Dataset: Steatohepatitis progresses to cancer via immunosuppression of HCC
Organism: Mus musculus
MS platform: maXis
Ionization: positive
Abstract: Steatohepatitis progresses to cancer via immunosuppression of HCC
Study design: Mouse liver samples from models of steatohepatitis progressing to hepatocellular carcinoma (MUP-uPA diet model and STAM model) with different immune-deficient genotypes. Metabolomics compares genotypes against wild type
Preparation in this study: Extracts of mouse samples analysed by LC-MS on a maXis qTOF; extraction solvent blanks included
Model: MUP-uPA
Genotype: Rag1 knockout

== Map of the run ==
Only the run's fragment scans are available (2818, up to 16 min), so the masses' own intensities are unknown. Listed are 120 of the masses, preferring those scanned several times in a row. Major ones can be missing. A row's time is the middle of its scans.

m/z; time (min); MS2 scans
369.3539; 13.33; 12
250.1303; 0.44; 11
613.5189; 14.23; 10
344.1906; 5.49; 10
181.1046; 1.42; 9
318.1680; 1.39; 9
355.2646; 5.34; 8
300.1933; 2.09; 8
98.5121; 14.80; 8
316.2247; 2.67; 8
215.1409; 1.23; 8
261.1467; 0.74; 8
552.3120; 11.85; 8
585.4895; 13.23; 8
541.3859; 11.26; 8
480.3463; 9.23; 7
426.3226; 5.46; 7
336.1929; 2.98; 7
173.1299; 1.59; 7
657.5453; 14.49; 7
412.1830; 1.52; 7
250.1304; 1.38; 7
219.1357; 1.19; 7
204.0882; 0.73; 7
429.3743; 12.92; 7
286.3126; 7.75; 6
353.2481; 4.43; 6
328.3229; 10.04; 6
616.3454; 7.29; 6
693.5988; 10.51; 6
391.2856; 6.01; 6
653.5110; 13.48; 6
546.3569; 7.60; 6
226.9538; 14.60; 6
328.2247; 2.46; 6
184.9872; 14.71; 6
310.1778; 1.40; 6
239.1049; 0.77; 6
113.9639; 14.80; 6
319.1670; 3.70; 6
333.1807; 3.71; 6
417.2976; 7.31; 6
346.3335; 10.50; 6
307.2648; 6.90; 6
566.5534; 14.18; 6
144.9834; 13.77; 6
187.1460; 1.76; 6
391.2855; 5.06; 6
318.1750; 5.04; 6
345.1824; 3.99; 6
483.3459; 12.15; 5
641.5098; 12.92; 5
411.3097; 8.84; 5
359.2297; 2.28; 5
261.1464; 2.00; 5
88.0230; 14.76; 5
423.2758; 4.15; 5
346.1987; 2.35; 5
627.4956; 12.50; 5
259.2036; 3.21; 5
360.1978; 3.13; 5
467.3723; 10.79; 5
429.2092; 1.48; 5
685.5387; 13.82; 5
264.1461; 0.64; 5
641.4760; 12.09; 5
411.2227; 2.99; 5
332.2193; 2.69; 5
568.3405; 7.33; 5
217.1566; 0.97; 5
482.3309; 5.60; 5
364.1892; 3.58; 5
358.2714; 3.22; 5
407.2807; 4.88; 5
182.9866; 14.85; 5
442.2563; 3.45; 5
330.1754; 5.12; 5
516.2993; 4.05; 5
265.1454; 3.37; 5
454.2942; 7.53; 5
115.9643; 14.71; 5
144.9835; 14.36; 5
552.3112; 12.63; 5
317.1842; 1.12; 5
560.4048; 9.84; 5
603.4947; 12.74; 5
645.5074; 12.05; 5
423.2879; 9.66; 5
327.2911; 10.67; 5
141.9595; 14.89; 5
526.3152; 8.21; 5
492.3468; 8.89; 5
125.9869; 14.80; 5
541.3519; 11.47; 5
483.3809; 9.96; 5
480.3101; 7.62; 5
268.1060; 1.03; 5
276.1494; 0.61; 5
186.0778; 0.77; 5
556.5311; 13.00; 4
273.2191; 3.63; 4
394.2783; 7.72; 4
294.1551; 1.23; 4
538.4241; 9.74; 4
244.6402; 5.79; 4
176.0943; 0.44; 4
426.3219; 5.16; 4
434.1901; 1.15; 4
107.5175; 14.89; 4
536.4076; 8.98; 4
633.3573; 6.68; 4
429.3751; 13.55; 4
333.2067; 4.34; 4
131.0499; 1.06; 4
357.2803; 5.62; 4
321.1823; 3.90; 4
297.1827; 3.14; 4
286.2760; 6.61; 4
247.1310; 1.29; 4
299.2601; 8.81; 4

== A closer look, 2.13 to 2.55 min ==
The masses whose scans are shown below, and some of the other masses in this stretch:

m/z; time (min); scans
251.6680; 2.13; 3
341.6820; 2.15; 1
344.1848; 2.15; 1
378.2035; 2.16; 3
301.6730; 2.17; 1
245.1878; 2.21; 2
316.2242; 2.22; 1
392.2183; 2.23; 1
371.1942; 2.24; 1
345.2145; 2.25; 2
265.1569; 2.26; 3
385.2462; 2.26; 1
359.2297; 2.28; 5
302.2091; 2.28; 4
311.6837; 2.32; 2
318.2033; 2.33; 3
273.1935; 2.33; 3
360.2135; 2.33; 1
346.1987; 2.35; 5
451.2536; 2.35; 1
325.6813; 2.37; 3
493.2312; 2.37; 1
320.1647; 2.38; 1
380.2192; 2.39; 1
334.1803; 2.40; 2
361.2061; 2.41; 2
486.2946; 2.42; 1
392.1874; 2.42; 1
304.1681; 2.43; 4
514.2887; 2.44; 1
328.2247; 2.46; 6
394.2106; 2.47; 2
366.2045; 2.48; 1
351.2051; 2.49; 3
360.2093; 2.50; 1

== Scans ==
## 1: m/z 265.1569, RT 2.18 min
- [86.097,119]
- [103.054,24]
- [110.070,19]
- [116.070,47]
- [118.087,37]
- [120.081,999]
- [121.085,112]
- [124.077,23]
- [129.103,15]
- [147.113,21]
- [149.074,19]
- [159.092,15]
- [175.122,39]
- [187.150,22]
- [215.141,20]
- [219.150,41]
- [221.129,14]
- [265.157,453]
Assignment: [M+H]+ of C14H20N2O3. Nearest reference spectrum Phenylalanylvaline, CC(C)C(NC(=O)C(N)Cc1ccccc1)C(=O)O; the fit is partial, so an isomer is as likely.
Fragment ions: 265.157 precursor; 219.150 C13H19N2O+ loss of CH2O2; 175.122 C11H15N2+ loss of C3H6O3; 129.103 C6H13N2O+; 120.081 C8H10N+; 118.087 C5H12NO2+; 103.054 C8H7+; 86.097 C5H12N+

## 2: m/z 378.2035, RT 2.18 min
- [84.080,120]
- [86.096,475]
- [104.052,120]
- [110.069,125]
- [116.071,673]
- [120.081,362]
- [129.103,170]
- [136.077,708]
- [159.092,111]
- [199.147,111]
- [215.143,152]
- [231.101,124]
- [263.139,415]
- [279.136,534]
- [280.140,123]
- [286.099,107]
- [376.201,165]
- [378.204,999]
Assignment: [M+H]+ of C19H27N3O5; a weak lead is Tyr-Val-Pro, CC(C)C(NC(=O)C(N)Cc1ccc(O)cc1)C(=O)N1CCCC1C(=O)O or something close to it. Class: Carboxylic acids and derivatives.
Fragment ions: 378.204 precursor; 279.136 C14H19N2O4+ loss of C5H9NO; 263.139 C14H19N2O3+; 231.101 C14H15O3+; 199.147 C15H19+; 159.092 C10H11N2+; 136.077 C8H10NO+; 129.103 C6H13N2O+; 120.081 C8H10N+; 116.071 C5H10NO2+; 86.096 C5H12N+; 84.080 C5H10N+
Candidates for C19H27N3O5 [M+H]+, with the chance of each: Tyr-Val-Pro, CC(C)C(NC(=O)C(N)Cc1ccc(O)cc1)C(=O)N1CCCC1C(=O)O (0.11); Val-Tyr-Pro, CC(C)C(N)C(=O)NC(Cc1ccc(O)cc1)C(=O)N1CCCC1C(=O)O (0.08); none of these (0.81)

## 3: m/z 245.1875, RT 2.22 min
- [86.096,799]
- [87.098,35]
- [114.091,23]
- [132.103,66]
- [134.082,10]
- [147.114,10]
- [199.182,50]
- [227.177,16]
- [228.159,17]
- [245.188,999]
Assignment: Ion C12H25N2O3+, likely [M+H]+ of C12H24N2O3; structure open. Class: Carboxylic acids and derivatives.
Fragment ions: 245.188 precursor; 199.182 C11H23N2O+ loss of CH2O2; 132.103 C6H14NO2+; 86.096 C5H12N+
Candidates for C12H24N2O3 [M+H]+, with the chance of each: Isoleucylisoleucine, CCC(C)C(N)C(=O)NC(C(=O)O)C(C)CC (0.06); Leucylleucine, CC(C)CC(N)C(=O)NC(CC(C)C)C(=O)O (0.05); H-Leu-Ile-OH, CCC(C)C(NC(=O)C(N)CC(C)C)C(=O)O (0.05); H-Ile-Leu-OH, CCC(C)C(N)C(=O)NC(CC(C)C)C(=O)O (0.04); none of these (0.80)

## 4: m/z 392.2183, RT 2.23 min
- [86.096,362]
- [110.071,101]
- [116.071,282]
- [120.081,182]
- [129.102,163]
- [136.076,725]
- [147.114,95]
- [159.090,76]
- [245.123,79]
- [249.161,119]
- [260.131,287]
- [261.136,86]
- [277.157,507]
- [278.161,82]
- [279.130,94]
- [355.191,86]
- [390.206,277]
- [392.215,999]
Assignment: Ion formula probably C20H30N3O5+. This scan alone may not settle the call.
Fragment ions: 392.215 precursor; 277.157 C15H21N2O3+; 260.131 C15H18NO3+; 249.161 C14H21N2O2+; 147.114 C6H15N2O2+; 136.076 C8H10NO+; 129.102 C6H13N2O+; 120.081 C8H10N+; 116.071 C5H10NO2+; 110.071 C5H8N3+; 86.096 C5H12N+
Candidates for C20H29N3O5 [M+H]+, with the chance of each: Leu-Tyr-Pro, CC(C)CC(N)C(=O)NC(Cc1ccc(O)cc1)C(=O)N1CCCC1C(=O)O (0.11); Ile-Tyr-Pro, CCC(C)C(N)C(=O)NC(Cc1ccc(O)cc1)C(=O)N1CCCC1C(=O)O (0.07); Tyr-Leu-Pro, CC(C)CC(NC(=O)C(N)Cc1ccc(O)cc1)C(=O)N1CCCC1C(=O)O (0.06); Tyr-Ile-Pro, CCC(C)C(NC(=O)C(N)Cc1ccc(O)cc1)C(=O)N1CCCC1C(=O)O (0.05); none of these (0.71)

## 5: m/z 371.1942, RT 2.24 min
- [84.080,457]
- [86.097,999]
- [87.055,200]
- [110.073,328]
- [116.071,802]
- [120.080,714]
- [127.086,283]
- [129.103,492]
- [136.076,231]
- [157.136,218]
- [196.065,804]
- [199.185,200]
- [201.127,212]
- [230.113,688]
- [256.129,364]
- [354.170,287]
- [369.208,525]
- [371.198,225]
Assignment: Ion formula probably C16H27N4O6+. This spectrum alone may not be enough to confirm it.
Fragment ions: 371.198 precursor; 354.170 C16H24N3O6+ loss of NH3; 256.129 C11H18N3O4+; 230.113 C9H16N3O4+; 136.076 C8H10NO+; 129.103 C6H13N2O+; 127.086 C6H11N2O+; 120.080 C8H10N+; 116.071 C5H10NO2+; 110.073 C5H8N3+; 87.055 C3H7N2O+; 86.097 C5H12N+; 84.080 C5H10N+

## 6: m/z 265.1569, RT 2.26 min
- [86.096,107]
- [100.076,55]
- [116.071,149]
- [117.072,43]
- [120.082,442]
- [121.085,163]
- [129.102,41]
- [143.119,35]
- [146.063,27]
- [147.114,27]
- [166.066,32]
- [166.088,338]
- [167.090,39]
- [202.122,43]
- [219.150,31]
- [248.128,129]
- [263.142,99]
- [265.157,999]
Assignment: Ion C14H21N2O3+, likely [M+H]+ of C14H20N2O3; structure open. Class: Carboxylic acids and derivatives.
Fragment ions: 265.157 precursor; 248.128 C14H18NO3+ loss of NH3; 219.150 C13H19N2O+ loss of CH2O2; 202.122 C13H16NO+ loss of CH5NO2; 166.088 C9H12NO2+ loss of C5H9NO; 166.066 C12H8N+; 147.114 C6H15N2O2+; 143.119 C7H15N2O+; 129.102 C6H13N2O+; 120.082 C8H10N+; 116.071 C5H10NO2+; 100.076 C5H10NO+; 86.096 C5H12N+

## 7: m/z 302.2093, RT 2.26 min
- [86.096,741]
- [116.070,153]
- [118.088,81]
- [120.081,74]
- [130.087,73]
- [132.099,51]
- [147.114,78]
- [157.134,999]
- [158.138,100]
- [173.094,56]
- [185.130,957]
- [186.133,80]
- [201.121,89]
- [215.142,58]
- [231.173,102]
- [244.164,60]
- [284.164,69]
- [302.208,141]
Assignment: Ion C14H28N3O4+, likely [M+H]+ of C14H27N3O4; structure open.
Fragment ions: 302.208 precursor; 244.164 C11H22N3O3+ loss of C3H6O; 231.173 C11H23N2O3+ loss of C3H5NO; 215.142 C10H19N2O3+ loss of C4H9NO; 185.130 C9H17N2O2+; 173.094 C7H13N2O3+; 157.134 C8H17N2O+; 147.114 C6H15N2O2+; 130.087 C6H12NO2+; 120.081 C8H10N+; 118.088 C5H12NO2+; 116.070 C5H10NO2+; 86.096 C5H12N+
Candidates for C14H27N3O4 [M+H]+, with the chance of each: Ala-Ile-Val, CCC(C)C(NC(=O)C(C)N)C(=O)NC(C(=O)O)C(C)C (0.06); Ala-Leu-Val, CC(C)CC(NC(=O)C(C)N)C(=O)NC(C(=O)O)C(C)C (0.04); none of these (0.90)

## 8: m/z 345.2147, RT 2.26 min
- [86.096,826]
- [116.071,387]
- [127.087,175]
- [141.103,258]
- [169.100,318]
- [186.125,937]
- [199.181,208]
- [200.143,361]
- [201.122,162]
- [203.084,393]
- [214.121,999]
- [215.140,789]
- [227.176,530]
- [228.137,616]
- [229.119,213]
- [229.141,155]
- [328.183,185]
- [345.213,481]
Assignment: Ion C15H29N4O5+, likely [M+H]+ of C15H28N4O5; structure open.
Fragment ions: 345.213 precursor; 229.119 C10H17N2O4+; 228.137 C10H18N3O3+; 227.176 C12H23N2O2+; 215.140 C10H19N2O3+; 201.122 C9H17N2O3+; 200.143 C14H18N+; 199.181 C11H23N2O+; 186.125 C8H16N3O2+; 169.100 C8H13N2O2+; 141.103 C7H13N2O+; 127.087 C6H11N2O+; 116.071 C5H10NO2+; 86.096 C5H12N+
Candidates for C15H28N4O5 [M+H]+, with the chance of each: Asn-Val-Ile, CCC(C)C(NC(=O)C(NC(=O)C(N)CC(N)=O)C(C)C)C(=O)O (0.07); Asn-Val-Leu, CC(C)CC(NC(=O)C(NC(=O)C(N)CC(N)=O)C(C)C)C(=O)O (0.05); Asn-Ile-Val, CCC(C)C(NC(=O)C(N)CC(N)=O)C(=O)NC(C(=O)O)C(C)C (0.03); none of these (0.85)

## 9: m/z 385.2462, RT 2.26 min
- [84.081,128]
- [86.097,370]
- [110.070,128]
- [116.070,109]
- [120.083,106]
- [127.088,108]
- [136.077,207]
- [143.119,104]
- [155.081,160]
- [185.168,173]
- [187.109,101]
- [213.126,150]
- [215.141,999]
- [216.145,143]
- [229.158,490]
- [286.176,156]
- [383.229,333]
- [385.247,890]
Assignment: Ion C18H33N4O5+, likely [M+H]+ of C18H32N4O5; structure open.
Fragment ions: 385.247 precursor; 286.176 C13H24N3O4+ loss of C5H9NO; 215.141 C10H19N2O3+; 213.126 C10H17N2O3+; 187.109 C8H15N2O3+; 155.081 C7H11N2O2+; 143.119 C7H15N2O+; 136.077 C8H10NO+; 127.088 C6H11N2O+; 120.083 C8H10N+; 116.070 C5H10NO2+; 86.097 C5H12N+; 84.081 C5H10N+

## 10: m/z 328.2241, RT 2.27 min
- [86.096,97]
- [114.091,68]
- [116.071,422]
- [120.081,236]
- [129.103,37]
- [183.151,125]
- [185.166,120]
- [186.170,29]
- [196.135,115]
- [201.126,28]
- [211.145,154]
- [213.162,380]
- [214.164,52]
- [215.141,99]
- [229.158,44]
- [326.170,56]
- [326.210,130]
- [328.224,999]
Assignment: [M+H]+ of C16H29N3O4; a weak lead is Ile-Val-Pro, CCC(C)C(N)C(=O)NC(C(=O)N1CCCC1C(=O)O)C(C)C or something close to it. Class: Carboxylic acids and derivatives.
Fragment ions: 328.224 precursor; 215.141 C10H19N2O3+; 213.162 C11H21N2O2+; 211.145 C11H19N2O2+; 196.135 C11H18NO2+; 185.166 C10H21N2O+; 183.151 C10H19N2O+; 129.103 C6H13N2O+; 120.081 C8H10N+; 116.071 C5H10NO2+; 114.091 C6H12NO+; 86.096 C5H12N+
Candidates for C16H29N3O4 [M+H]+, with the chance of each: Leu-Val-Pro, CC(C)CC(N)C(=O)NC(C(=O)N1CCCC1C(=O)O)C(C)C (0.06); Ile-Val-Pro, CCC(C)C(N)C(=O)NC(C(=O)N1CCCC1C(=O)O)C(C)C (0.06); none of these (0.88)

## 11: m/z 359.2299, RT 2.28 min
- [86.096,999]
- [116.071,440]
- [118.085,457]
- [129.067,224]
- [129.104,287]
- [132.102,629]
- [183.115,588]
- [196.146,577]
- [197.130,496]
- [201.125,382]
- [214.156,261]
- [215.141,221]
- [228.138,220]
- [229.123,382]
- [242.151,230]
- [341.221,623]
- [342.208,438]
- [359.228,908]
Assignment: Ion C16H31N4O5+, likely [M+H]+ of C16H30N4O5; structure open.
Fragment ions: 359.228 precursor; 342.208 C16H28N3O5+ loss of NH3; 341.221 C16H29N4O4+ loss of H2O; 242.151 C11H20N3O3+; 215.141 C10H19N2O3+; 214.156 C10H20N3O2+; 201.125 C9H17N2O3+; 197.130 C10H17N2O2+; 196.146 C10H18N3O+; 183.115 C9H15N2O2+; 132.102 C6H14NO2+; 129.104 C6H13N2O+; 129.067 C5H9N2O2+; 116.071 C5H10NO2+; 86.096 C5H12N+

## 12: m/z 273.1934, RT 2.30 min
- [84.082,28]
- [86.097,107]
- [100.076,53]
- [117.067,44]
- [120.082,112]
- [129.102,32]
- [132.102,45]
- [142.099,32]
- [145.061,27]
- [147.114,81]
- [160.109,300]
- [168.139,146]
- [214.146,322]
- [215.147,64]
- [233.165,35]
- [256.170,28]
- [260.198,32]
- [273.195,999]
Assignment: Ion C12H25N4O3+, likely [M+H]+ of C12H24N4O3; structure open. Class: Carboxylic acids and derivatives. This scan alone may not settle the call.
Fragment ions: 273.195 precursor; 214.146 C11H20NO3+ loss of CH5N3; 168.139 C10H18NO+; 160.109 C6H14N3O2+; 147.114 C6H15N2O2+; 145.061 C5H9N2O3+; 132.102 C6H14NO2+; 129.102 C6H13N2O+; 120.082 C8H10N+; 117.067 C4H9N2O2+; 100.076 C5H10NO+; 86.097 C5H12N+; 84.082 C5H10N+
Candidates for C12H24N4O3 [M+H]+, with the chance of each: CCC(C)C(NC(=O)CCCCNC(=N)N)C(=O)O (in silico) (0.11); CC(C)CC(NC(=O)CCCCNC(=N)N)C(=O)O (in silico) (0.07); none of these (0.82)

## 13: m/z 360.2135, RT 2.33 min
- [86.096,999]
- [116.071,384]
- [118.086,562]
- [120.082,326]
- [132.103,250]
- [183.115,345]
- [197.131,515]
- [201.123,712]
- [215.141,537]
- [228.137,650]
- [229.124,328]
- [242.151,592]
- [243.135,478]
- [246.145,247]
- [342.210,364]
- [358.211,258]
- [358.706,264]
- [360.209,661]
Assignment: Small ions: 118.086 C5H12NO2+, 116.071 C5H10NO2+, 86.096 C5H12N+. Possible markers: 86.096 (leucine or isoleucine immonium). Candidate ion formulas, none certain: C16H30N3O6+, score 0.12.

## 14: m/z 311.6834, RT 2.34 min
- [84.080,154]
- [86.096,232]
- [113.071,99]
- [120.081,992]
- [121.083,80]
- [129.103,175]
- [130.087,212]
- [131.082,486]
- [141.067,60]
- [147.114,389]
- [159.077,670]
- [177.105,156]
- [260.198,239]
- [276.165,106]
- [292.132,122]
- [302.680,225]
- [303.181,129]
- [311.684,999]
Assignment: Small ions: 86.096 C5H12N+, 84.080 C5H10N+. Possible markers: 86.096 (leucine or isoleucine immonium), 84.080 (lysine or pipecolate immonium).

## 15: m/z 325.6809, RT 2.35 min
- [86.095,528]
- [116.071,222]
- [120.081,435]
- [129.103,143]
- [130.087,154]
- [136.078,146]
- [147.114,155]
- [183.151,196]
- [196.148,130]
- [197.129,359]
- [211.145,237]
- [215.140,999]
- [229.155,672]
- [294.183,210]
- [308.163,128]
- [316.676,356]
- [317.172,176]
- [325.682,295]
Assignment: Small ions: 116.071 C5H10NO2+, 86.095 C5H12N+. Possible markers: 86.095 (leucine or isoleucine immonium).

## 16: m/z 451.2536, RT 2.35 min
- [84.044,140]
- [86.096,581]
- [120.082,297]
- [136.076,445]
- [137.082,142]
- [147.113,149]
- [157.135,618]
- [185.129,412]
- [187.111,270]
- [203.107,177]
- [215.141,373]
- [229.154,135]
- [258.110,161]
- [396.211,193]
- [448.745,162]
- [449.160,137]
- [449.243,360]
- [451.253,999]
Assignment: Ion formula probably C20H36N4NaO6+. Another ion of the same compound would help confirm this.
Fragment ions: 451.253 precursor; 157.135 C8H17N2O+; 147.113 C6H15N2O2+; 136.076 C8H10NO+; 120.082 C8H10N+; 86.096 C5H12N+; 84.044 C4H6NO+

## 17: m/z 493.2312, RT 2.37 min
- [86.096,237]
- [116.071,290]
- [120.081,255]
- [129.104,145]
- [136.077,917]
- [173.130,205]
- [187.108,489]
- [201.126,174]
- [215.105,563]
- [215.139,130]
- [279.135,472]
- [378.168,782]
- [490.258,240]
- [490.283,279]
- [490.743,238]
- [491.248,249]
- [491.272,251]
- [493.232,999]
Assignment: Ion C23H33N4O8+, likely [M+H]+ of C23H32N4O8; structure open.
Fragment ions: 493.232 precursor; 378.168 C18H24N3O6+; 279.135 C14H19N2O4+; 215.139 C10H19N2O3+; 201.126 C9H17N2O3+; 187.108 C8H15N2O3+; 173.130 C8H17N2O2+; 136.077 C8H10NO+; 129.104 C6H13N2O+; 120.081 C8H10N+; 116.071 C5H10NO2+; 86.096 C5H12N+

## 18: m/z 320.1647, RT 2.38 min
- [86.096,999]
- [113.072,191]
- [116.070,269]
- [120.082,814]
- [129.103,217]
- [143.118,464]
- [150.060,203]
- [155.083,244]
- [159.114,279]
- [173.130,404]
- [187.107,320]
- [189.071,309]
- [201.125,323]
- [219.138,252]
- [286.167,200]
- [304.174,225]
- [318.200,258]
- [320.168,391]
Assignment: Ion C16H22N3O4+, likely [M+H]+ of C16H21N3O4; structure open. This scan alone may not settle the call.
Fragment ions: 219.138 C14H19O2+; 201.125 C9H17N2O3+; 189.071 C15H9+; 187.107 C8H15N2O3+; 173.130 C8H17N2O2+; 159.114 C7H15N2O2+; 155.083 C7H11N2O2+; 143.118 C7H15N2O+; 129.103 C6H13N2O+; 120.082 C8H10N+; 116.070 C5H10NO2+; 113.072 C5H9N2O+; 86.096 C5H12N+
Candidates for C16H21N3O4 [M+H]+, with the chance of each: Gly-Phe-Pro, NCC(=O)NC(Cc1ccccc1)C(=O)N1CCCC1C(=O)O (0.07); Gly-Pro-Phe, NCC(=O)N1CCCC1C(=O)NC(Cc1ccccc1)C(=O)O (0.07); none of these (0.86)

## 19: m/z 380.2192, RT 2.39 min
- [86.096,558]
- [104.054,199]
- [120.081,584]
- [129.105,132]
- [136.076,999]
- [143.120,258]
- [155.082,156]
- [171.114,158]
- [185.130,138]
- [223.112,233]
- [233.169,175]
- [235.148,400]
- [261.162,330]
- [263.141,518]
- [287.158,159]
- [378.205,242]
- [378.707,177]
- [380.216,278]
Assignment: Ion formula probably C19H30N3O5+.
Fragment ions: 380.216 precursor; 263.141 C14H19N2O3+; 261.162 C15H21N2O2+; 235.148 C18H19+; 223.112 C16H15O+; 185.130 C9H17N2O2+; 171.114 C8H15N2O2+; 155.082 C7H11N2O2+; 143.120 C7H15N2O+; 136.076 C8H10NO+; 120.081 C8H10N+; 86.096 C5H12N+
Candidates for C19H29N3O5 [M+H]+, with the chance of each: Phe-Ile-Thr, CCC(C)C(NC(=O)C(N)Cc1ccccc1)C(=O)NC(C(=O)O)C(C)O (0.05); Tyr-Val-Val, CC(C)C(NC(=O)C(NC(=O)C(N)Cc1ccc(O)cc1)C(C)C)C(=O)O (0.04); Val-tyr-val, CC(C)C(N)C(=O)NC(Cc1ccc(O)cc1)C(=O)NC(C(=O)O)C(C)C (0.04); none of these (0.87)

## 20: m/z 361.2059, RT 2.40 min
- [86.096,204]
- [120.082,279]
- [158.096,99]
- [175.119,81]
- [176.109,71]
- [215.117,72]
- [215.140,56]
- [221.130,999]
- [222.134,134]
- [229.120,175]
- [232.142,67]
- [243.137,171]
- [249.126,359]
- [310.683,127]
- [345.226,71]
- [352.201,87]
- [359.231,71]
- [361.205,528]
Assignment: Small ions: 120.082 C8H10N+, 86.096 C5H12N+. Possible markers: 120.082 (phenylalanine immonium), 86.096 (leucine or isoleucine immonium).

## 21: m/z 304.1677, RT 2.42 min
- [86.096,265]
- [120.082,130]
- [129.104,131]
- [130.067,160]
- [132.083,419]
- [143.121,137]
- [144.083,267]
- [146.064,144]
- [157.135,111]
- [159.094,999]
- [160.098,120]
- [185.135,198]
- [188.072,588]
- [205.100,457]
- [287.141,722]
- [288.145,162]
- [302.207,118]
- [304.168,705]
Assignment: Composition C16H22N3O3+; not identified further. Class: Carboxylic acids and derivatives.
Fragment ions: 304.168 precursor; 287.141 C16H19N2O3+ loss of NH3; 205.100 C11H13N2O2+ loss of C5H9NO; 188.072 C11H10NO2+; 185.135 C14H17+; 157.135 C8H17N2O+; 144.083 C10H10N+; 132.083 C9H10N+; 130.067 C9H8N+; 129.104 C6H13N2O+; 120.082 C8H10N+; 86.096 C5H12N+

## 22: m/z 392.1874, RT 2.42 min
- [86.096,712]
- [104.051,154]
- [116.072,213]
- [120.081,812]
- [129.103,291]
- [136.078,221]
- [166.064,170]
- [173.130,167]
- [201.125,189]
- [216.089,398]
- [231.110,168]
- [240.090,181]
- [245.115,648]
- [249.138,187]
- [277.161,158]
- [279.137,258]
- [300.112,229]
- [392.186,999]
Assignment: Small ions: 116.072 C5H10NO2+, 86.096 C5H12N+. Possible markers: 86.096 (leucine or isoleucine immonium).

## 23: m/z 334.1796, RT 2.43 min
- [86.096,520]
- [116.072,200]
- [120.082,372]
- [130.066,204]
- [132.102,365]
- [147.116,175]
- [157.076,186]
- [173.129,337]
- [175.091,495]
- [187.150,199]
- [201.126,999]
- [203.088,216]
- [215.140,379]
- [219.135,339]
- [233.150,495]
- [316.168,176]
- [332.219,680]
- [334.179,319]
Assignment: [M+H]+ of C17H23N3O4; a weak lead is Ala-Pro-Phe, CC(N)C(=O)N1CCCC1C(=O)NC(Cc1ccccc1)C(=O)O or something close to it. This scan alone may not settle the call.
Fragment ions: 334.179 precursor; 316.168 C17H22N3O3+ loss of H2O; 219.135 C9H19N2O4+; 215.140 C10H19N2O3+; 203.088 C16H11+; 201.126 C9H17N2O3+; 187.150 C14H19+; 173.129 C8H17N2O2+; 157.076 C10H9N2+; 132.102 C6H14NO2+; 130.066 C9H8N+; 120.082 C8H10N+; 116.072 C5H10NO2+; 86.096 C5H12N+

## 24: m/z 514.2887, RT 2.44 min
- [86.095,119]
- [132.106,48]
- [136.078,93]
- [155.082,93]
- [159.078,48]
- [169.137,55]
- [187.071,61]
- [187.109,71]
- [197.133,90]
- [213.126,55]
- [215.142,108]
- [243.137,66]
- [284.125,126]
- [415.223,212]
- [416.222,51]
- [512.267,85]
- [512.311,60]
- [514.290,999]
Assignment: Ion C23H40N5O8+, likely [M+H]+ of C23H39N5O8; structure open. This scan alone may not settle the call.
Fragment ions: 514.290 precursor; 416.222 C22H30N3O5+; 415.223 C18H31N4O7+ loss of C5H9NO; 284.125 C12H18N3O5+; 213.126 C10H17N2O3+; 197.133 C15H17+; 187.109 C8H15N2O3+; 187.071 C7H11N2O4+; 159.078 C6H11N2O3+; 155.082 C7H11N2O2+; 136.078 C8H10NO+; 86.095 C5H12N+

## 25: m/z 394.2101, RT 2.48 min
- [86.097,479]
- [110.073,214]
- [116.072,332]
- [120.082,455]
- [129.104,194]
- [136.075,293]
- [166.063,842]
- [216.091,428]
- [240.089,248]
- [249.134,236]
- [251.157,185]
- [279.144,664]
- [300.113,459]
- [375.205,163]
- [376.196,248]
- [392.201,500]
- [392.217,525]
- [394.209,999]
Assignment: Ion C18H28N5O5+, likely [M+H]+ of C18H27N5O5; structure open. This scan alone may not settle the call.
Fragment ions: 394.209 precursor; 376.196 C18H26N5O4+ loss of H2O; 279.144 C13H19N4O3+; 251.157 C17H19N2+; 249.134 C12H17N4O2+; 240.089 C11H14NO5+; 166.063 C7H8N3O2+; 129.104 C6H13N2O+; 120.082 C8H10N+; 116.072 C5H10NO2+; 110.073 C5H8N3+; 86.097 C5H12N+

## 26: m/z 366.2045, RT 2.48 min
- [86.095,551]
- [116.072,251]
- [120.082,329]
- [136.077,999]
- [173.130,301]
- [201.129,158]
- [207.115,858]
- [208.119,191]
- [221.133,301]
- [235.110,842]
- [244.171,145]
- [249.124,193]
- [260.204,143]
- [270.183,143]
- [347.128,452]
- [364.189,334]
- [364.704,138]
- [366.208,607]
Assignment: Ion C18H28N3O5+, likely [M+H]+ of C18H27N3O5; structure open.
Fragment ions: 366.208 precursor; 270.183 C13H24N3O3+ loss of C5H4O2; 260.204 C17H26NO+; 249.124 C13H17N2O3+; 244.171 C16H22NO+; 221.133 C17H17+; 207.115 C11H15N2O2+; 201.129 C14H17O+; 173.130 C8H17N2O2+; 136.077 C8H10NO+; 120.082 C8H10N+; 116.072 C5H10NO2+; 86.095 C5H12N+
Candidates for C18H27N3O5 [M+H]+, with the chance of each: Ala-Tyr-Leu, CC(C)CC(NC(=O)C(Cc1ccc(O)cc1)NC(=O)C(C)N)C(=O)O (0.07); Ala-Tyr-Ile, CCC(C)C(NC(=O)C(Cc1ccc(O)cc1)NC(=O)C(C)N)C(=O)O (0.05); Tyr-Ala-Leu, CC(C)CC(NC(=O)C(C)NC(=O)C(N)Cc1ccc(O)cc1)C(=O)O (0.05); Tyr-Ala-Ile, CCC(C)C(NC(=O)C(C)NC(=O)C(N)Cc1ccc(O)cc1)C(=O)O (0.03); none of these (0.80)

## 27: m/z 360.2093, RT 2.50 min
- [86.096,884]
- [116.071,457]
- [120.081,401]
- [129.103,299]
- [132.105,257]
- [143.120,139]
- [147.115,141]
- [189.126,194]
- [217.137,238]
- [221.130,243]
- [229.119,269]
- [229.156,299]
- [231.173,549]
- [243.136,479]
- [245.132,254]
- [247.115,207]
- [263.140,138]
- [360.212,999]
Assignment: Small ions: 116.071 C5H10NO2+, 86.096 C5H12N+. Possible markers: 86.096 (leucine or isoleucine immonium).

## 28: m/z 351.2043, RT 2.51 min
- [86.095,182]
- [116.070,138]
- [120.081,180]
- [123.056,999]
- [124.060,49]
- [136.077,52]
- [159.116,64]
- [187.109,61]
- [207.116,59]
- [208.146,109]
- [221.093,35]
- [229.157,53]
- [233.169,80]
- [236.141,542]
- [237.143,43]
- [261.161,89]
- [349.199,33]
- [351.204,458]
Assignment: Ion formula probably C17H27N4O4+.
Fragment ions: 351.204 precursor; 261.161 C15H21N2O2+ loss of C2H6N2O2; 236.141 C12H18N3O2+; 233.169 C14H21N2O+; 208.146 C11H18N3O+; 187.109 C8H15N2O3+; 159.116 C12H15+; 136.077 C8H10NO+; 123.056 C6H7N2O+; 120.081 C8H10N+; 86.095 C5H12N+

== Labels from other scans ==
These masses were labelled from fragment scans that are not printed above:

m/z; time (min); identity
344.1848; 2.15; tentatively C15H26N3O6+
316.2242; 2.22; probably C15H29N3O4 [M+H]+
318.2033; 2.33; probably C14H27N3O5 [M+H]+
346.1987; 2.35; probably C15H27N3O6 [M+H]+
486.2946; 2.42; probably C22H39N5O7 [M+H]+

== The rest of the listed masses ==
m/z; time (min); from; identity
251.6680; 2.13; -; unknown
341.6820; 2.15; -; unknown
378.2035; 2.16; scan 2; tentatively Tyr-Val-Pro or an isomer, C19H27N3O5 [M+H]+
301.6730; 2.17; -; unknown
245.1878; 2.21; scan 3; probably C12H24N2O3 [M+H]+
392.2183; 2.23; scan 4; tentatively C20H30N3O5+
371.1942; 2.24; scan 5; tentatively C16H27N4O6+
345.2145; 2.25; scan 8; probably C15H28N4O5 [M+H]+
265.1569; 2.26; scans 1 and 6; tentatively Phenylalanylvaline or an isomer, C14H20N2O3 [M+H]+
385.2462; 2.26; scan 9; probably C18H32N4O5 [M+H]+
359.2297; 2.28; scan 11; probably C16H30N4O5 [M+H]+
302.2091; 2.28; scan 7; probably C14H27N3O4 [M+H]+
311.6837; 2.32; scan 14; unknown
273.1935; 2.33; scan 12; probably C12H24N4O3 [M+H]+
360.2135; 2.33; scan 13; unknown
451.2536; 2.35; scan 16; tentatively C20H36N4NaO6+
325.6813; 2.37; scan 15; unknown
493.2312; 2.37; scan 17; probably C23H32N4O8 [M+H]+
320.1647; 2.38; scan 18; probably C16H21N3O4 [M+H]+
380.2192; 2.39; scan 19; tentatively C19H30N3O5+
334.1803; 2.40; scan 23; tentatively Ala-Pro-Phe or an isomer, C17H23N3O4 [M+H]+
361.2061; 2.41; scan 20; unknown
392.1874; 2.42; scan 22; unknown
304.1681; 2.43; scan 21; C16H22N3O3+
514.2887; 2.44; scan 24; probably C23H39N5O8 [M+H]+
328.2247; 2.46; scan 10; tentatively Ile-Val-Pro or an isomer, C16H29N3O4 [M+H]+
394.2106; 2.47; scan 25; probably C18H27N5O5 [M+H]+
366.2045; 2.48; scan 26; probably C18H27N3O5 [M+H]+
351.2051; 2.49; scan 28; tentatively C17H27N4O4+
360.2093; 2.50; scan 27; unknown